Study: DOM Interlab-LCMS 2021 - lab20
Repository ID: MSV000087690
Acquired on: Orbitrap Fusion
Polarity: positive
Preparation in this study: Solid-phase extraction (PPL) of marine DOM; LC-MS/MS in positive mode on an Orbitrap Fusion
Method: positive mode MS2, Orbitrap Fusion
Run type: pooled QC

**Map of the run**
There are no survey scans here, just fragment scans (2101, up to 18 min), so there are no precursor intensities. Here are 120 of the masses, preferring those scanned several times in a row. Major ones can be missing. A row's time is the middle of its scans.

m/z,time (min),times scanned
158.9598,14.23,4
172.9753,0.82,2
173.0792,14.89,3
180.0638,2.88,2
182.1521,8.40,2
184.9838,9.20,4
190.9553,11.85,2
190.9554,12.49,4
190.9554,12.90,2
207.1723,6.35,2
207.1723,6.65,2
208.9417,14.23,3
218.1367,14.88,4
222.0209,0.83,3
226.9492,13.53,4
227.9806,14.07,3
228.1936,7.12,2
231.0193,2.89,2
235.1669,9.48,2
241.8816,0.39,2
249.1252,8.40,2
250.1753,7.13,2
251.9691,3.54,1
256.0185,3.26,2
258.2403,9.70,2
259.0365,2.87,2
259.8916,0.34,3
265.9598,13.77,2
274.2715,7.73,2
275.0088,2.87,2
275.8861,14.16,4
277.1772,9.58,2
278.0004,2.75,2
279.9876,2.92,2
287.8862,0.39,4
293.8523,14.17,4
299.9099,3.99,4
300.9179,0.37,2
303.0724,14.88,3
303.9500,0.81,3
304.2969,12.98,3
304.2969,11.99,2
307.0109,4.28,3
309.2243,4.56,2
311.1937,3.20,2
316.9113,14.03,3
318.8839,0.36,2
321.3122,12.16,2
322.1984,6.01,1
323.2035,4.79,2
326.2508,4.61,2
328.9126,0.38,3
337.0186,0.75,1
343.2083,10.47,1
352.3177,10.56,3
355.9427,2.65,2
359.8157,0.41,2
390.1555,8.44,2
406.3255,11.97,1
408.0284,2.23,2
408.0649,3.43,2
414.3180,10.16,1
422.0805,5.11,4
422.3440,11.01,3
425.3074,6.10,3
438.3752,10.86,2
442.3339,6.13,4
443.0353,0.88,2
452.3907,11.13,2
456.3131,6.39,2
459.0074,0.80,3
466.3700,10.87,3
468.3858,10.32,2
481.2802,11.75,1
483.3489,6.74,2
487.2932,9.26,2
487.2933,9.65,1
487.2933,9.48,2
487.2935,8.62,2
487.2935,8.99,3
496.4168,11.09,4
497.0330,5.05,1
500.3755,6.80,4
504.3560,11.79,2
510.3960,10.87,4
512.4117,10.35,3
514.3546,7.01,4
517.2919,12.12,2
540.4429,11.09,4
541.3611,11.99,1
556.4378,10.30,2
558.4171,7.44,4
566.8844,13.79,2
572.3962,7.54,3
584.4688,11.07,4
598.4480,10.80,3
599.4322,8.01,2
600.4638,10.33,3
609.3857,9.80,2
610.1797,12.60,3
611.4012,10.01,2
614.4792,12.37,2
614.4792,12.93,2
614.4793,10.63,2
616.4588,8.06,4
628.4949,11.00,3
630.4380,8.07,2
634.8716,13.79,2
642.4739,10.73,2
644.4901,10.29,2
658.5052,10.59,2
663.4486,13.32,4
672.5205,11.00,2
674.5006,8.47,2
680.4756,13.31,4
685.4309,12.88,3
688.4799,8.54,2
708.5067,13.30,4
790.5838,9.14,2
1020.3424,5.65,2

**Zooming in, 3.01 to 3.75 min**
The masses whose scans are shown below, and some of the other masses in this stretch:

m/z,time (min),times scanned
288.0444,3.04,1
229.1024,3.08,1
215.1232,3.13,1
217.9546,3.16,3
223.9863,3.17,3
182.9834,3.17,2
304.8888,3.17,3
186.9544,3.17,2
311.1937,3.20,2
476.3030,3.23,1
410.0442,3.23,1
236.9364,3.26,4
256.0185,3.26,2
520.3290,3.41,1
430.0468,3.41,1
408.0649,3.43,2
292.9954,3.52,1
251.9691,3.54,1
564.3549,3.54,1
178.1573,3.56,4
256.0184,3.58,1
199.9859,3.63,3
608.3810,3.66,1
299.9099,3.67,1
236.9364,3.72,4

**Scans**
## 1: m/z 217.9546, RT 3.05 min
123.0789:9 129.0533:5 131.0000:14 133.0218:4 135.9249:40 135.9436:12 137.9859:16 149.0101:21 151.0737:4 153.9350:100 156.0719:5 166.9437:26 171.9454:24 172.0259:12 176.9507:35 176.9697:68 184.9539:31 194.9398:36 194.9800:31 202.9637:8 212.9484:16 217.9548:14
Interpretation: Likely inorganic or metal-containing ion. (p = 0.80)

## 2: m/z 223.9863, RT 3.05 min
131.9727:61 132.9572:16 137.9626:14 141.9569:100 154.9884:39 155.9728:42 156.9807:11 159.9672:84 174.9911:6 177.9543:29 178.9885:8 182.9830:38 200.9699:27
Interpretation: Likely inorganic or metal-containing ion. (p = 0.80)

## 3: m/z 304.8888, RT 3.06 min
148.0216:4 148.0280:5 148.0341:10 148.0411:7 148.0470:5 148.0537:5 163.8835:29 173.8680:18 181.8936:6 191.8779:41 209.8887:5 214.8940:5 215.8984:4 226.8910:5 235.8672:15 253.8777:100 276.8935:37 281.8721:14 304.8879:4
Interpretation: Likely inorganic or metal-containing ion. (p = 0.80)

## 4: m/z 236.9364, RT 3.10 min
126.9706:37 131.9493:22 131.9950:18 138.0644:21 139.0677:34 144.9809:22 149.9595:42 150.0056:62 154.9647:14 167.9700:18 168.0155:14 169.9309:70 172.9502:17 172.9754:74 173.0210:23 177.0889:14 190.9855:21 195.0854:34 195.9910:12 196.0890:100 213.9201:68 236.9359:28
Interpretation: Likely inorganic or metal-containing ion. (p = 0.80)

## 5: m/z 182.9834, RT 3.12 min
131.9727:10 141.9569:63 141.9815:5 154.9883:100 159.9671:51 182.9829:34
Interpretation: Likely inorganic or metal-containing ion. (p = 0.80)

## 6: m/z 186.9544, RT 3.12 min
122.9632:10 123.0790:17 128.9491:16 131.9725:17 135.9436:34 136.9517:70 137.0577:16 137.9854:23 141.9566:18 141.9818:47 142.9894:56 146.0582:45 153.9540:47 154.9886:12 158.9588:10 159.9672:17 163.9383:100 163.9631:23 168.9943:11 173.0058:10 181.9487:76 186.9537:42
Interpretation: Likely inorganic or metal-containing ion. (p = 0.80)

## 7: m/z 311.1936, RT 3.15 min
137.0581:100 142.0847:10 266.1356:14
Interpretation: C16H27N2O4+; most likely C16H23NO4 as [M+NH4]+. No structure assigned. (p = 0.72).
Fragment ions: m/z 137.0581 C8H9O2+ | m/z 142.0847 C7H12NO2+ | m/z 266.1356 C14H20NO4+ loss of C2H7N

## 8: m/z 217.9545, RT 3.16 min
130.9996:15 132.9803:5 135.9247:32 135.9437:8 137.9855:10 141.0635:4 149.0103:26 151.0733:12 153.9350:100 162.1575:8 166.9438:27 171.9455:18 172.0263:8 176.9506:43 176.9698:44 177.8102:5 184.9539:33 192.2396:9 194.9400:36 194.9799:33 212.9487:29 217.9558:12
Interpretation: Likely inorganic or metal-containing ion. (p = 0.80)

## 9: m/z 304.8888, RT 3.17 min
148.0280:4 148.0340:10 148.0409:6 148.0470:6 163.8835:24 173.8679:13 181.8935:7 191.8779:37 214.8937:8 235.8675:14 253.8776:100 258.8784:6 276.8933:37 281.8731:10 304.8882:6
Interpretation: Likely inorganic or metal-containing ion. (p = 0.80)

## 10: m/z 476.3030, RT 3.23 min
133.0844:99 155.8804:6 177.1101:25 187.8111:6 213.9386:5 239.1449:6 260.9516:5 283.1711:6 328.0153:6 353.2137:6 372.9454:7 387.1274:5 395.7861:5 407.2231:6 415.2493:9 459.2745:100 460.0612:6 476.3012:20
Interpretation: Likely decaethylene glycol, OCCOCCOCCOCCOCCOCCOCCOCCOCCOCCO (C20H42O11, [M+NH4]+). (p = 0.77).
Candidates for C20H42O11 [M+NH4]+, with the chance of each: decaethylene glycol, OCCOCCOCCOCCOCCOCCOCCOCCOCCOCCO (77%) | not listed (23%)
Fragment ions: m/z 133.0844 C6H13O3+ | m/z 177.1101 C8H17O4+ | m/z 283.1711 C12H27O7+ | m/z 415.2493 C18H39O10+ loss of C2H7NO | m/z 459.2745 C20H43O11+ loss of NH3 | m/z 476.3012 precursor

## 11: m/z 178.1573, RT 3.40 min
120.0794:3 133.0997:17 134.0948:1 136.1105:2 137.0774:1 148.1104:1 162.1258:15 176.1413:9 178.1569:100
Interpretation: C12H20N+; most likely C12H19N as [M+H]+. No structure assigned. (p = 0.98). Likely class: Benzene and substituted derivatives.
Candidates for C12H19N [M+H]+, with the chance of each: 2,6-Diisopropylaniline, CC(C)c1cccc(C(C)C)c1N (31%) | not listed (69%)
Fragment ions: m/z 120.0794 C8H10N+ loss of C4H10 | m/z 133.0997 C10H13+ loss of C2H7N | m/z 134.0948 C9H12N+ loss of C3H8 | m/z 136.1105 C9H14N+ loss of C3H6 | m/z 148.1104 C10H14N+ loss of C2H6 | m/z 162.1258 C11H16N+ loss of CH4 | m/z 178.1569 precursor

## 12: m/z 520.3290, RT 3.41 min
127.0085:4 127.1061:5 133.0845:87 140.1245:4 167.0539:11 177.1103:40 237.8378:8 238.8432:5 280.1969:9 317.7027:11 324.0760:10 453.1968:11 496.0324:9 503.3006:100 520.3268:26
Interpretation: Likely undecaethylene glycol, OCCOCCOCCOCCOCCOCCOCCOCCOCCOCCOCCO (C22H46O12, [M+NH4]+). (p = 0.74). Likely class: Organooxygen compounds.
Candidates for C22H46O12 [M+NH4]+, with the chance of each: undecaethylene glycol, OCCOCCOCCOCCOCCOCCOCCOCCOCCOCCOCCO (74%) | not listed (26%)
Fragment ions: m/z 133.0845 C6H13O3+ | m/z 167.0539 C5H11O6+ | m/z 177.1103 C8H17O4+ | m/z 503.3006 C22H47O12+ loss of NH3 | m/z 520.3268 precursor

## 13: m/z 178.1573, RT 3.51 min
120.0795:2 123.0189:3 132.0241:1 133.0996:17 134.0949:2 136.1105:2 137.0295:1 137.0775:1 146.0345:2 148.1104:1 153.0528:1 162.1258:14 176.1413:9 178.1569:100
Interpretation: C12H20N+; most likely C12H19N as [M+H]+. No structure assigned. (p = 0.97). Likely class: Benzene and substituted derivatives.
Candidates for C12H19N [M+H]+, with the chance of each: 2,6-Diisopropylaniline, CC(C)c1cccc(C(C)C)c1N (30%) | not listed (70%)
Fragment ions: m/z 120.0795 C8H10N+ loss of C4H10 | m/z 133.0996 C10H13+ loss of C2H7N | m/z 134.0949 C9H12N+ loss of C3H8 | m/z 136.1105 C9H14N+ loss of C3H6 | m/z 148.1104 C10H14N+ loss of C2H6 | m/z 162.1258 C11H16N+ loss of CH4 | m/z 178.1569 precursor

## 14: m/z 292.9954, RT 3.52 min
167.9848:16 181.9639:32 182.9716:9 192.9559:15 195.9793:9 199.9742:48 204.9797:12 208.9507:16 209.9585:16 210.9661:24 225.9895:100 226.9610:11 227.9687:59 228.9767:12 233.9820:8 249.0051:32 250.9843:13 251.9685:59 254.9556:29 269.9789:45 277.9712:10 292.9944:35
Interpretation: Likely inorganic or metal-containing ion. (p = 0.65)

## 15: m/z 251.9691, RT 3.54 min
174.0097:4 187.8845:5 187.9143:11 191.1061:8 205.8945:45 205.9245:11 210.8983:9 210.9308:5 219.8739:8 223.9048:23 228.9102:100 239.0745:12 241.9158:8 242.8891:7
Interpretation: Likely inorganic or metal-containing ion. (p = 0.65)

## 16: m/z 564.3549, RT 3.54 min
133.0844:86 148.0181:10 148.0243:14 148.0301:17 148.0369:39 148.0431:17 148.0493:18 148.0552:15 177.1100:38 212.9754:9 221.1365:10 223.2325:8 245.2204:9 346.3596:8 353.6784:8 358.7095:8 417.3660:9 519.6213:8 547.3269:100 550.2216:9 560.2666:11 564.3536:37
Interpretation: Best ion formula, uncertain: C24H54NO13+. (p = 0.74).
Fragment ions: m/z 133.0844 C6H13O3+ | m/z 177.1100 C8H17O4+ | m/z 221.1365 C10H21O5+ | m/z 547.3269 C24H51O13+ loss of NH3 | m/z 564.3536 precursor

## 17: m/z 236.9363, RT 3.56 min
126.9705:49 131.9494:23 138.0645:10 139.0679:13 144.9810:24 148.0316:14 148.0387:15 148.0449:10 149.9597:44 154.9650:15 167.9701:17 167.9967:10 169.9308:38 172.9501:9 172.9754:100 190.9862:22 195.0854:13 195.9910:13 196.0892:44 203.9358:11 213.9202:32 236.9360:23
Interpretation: Likely inorganic or metal-containing ion. (p = 0.80)

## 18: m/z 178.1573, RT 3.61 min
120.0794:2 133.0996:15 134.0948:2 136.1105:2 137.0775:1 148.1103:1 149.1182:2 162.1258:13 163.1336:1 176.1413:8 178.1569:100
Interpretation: C12H20N+; most likely C12H19N as [M+H]+. No structure assigned. (p = 0.98). Likely class: Benzene and substituted derivatives.
Candidates for C12H19N [M+H]+, with the chance of each: 2,6-Diisopropylaniline, CC(C)c1cccc(C(C)C)c1N (31%) | not listed (69%)
Fragment ions: m/z 120.0794 C8H10N+ loss of C4H10 | m/z 133.0996 C10H13+ loss of C2H7N | m/z 134.0948 C9H12N+ loss of C3H8 | m/z 136.1105 C9H14N+ loss of C3H6 | m/z 148.1103 C10H14N+ loss of C2H6 | m/z 149.1182 C10H15N+• | m/z 162.1258 C11H16N+ loss of CH4 | m/z 178.1569 precursor

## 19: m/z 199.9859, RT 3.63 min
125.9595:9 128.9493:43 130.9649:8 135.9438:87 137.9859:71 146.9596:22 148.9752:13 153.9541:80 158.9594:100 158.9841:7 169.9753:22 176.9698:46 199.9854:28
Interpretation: Likely inorganic or metal-containing ion. (p = 0.80)

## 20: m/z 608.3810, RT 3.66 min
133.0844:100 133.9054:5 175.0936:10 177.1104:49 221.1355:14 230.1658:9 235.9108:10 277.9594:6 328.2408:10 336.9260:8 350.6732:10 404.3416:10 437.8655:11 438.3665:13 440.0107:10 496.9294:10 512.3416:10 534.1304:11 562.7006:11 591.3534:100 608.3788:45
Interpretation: Likely HO-PEG13-OH, OCCOCCOCCOCCOCCOCCOCCOCCOCCOCCOCCOCCOCCO (C26H54O14, [M+NH4]+). (p = 0.78).
Candidates for C26H54O14 [M+NH4]+, with the chance of each: HO-PEG13-OH, OCCOCCOCCOCCOCCOCCOCCOCCOCCOCCOCCOCCOCCO (78%) | not listed (22%)
Fragment ions: m/z 133.0844 C6H13O3+ | m/z 175.0936 C8H15O4+ | m/z 177.1104 C8H17O4+ | m/z 221.1355 C10H21O5+ | m/z 591.3534 C26H55O14+ loss of NH3 | m/z 608.3788 precursor

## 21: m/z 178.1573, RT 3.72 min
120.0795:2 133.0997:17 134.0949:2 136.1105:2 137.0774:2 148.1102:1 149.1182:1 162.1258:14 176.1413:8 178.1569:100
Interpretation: C12H20N+; most likely C12H19N as [M+H]+. No structure assigned. (p = 0.98). Likely class: Benzene and substituted derivatives.
Candidates for C12H19N [M+H]+, with the chance of each: 2,6-Diisopropylaniline, CC(C)c1cccc(C(C)C)c1N (31%) | not listed (69%)
Fragment ions: m/z 120.0795 C8H10N+ loss of C4H10 | m/z 133.0997 C10H13+ loss of C2H7N | m/z 134.0949 C9H12N+ loss of C3H8 | m/z 136.1105 C9H14N+ loss of C3H6 | m/z 148.1102 C10H14N+ loss of C2H6 | m/z 162.1258 C11H16N+ loss of CH4 | m/z 178.1569 precursor

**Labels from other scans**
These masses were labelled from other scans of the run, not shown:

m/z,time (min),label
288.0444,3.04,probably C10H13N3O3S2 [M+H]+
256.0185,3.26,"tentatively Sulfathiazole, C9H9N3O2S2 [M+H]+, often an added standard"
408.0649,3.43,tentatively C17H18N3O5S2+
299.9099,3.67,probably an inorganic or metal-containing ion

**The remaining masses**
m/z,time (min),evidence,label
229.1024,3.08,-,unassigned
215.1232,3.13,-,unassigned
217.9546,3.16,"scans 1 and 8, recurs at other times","probably an inorganic or metal-containing ion (perhaps background, or a peak's tail)"
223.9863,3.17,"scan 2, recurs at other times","probably an inorganic or metal-containing ion (perhaps background, or a peak's tail)"
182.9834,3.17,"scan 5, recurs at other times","probably an inorganic or metal-containing ion (perhaps background, or a peak's tail)"
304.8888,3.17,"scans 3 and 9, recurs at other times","probably an inorganic or metal-containing ion (perhaps background, or a peak's tail)"
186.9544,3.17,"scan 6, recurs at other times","probably an inorganic or metal-containing ion (perhaps background, or a peak's tail)"
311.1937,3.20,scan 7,probably C16H23NO4 [M+NH4]+
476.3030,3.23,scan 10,"likely decaethylene glycol, C20H42O11 [M+NH4]+, usually a lab contaminant"
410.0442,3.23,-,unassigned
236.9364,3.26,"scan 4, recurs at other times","probably an inorganic or metal-containing ion (perhaps background, or a peak's tail)"
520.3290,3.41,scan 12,"likely undecaethylene glycol, C22H46O12 [M+NH4]+, usually a lab contaminant"
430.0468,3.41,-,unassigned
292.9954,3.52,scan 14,probably an inorganic or metal-containing ion
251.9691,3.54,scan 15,probably an inorganic or metal-containing ion
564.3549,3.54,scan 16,"tentatively C24H54NO13+, in a PEG-type series, so probably a contaminant"
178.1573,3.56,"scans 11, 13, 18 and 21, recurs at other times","probably C12H19N [M+H]+ (perhaps background, or a peak's tail)"
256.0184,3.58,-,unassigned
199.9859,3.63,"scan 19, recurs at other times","probably an inorganic or metal-containing ion (perhaps background, or a peak's tail)"
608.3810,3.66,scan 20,"likely HO-PEG13-OH, C26H54O14 [M+NH4]+, usually a lab contaminant"
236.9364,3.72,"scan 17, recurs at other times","probably an inorganic or metal-containing ion (perhaps background, or a peak's tail)"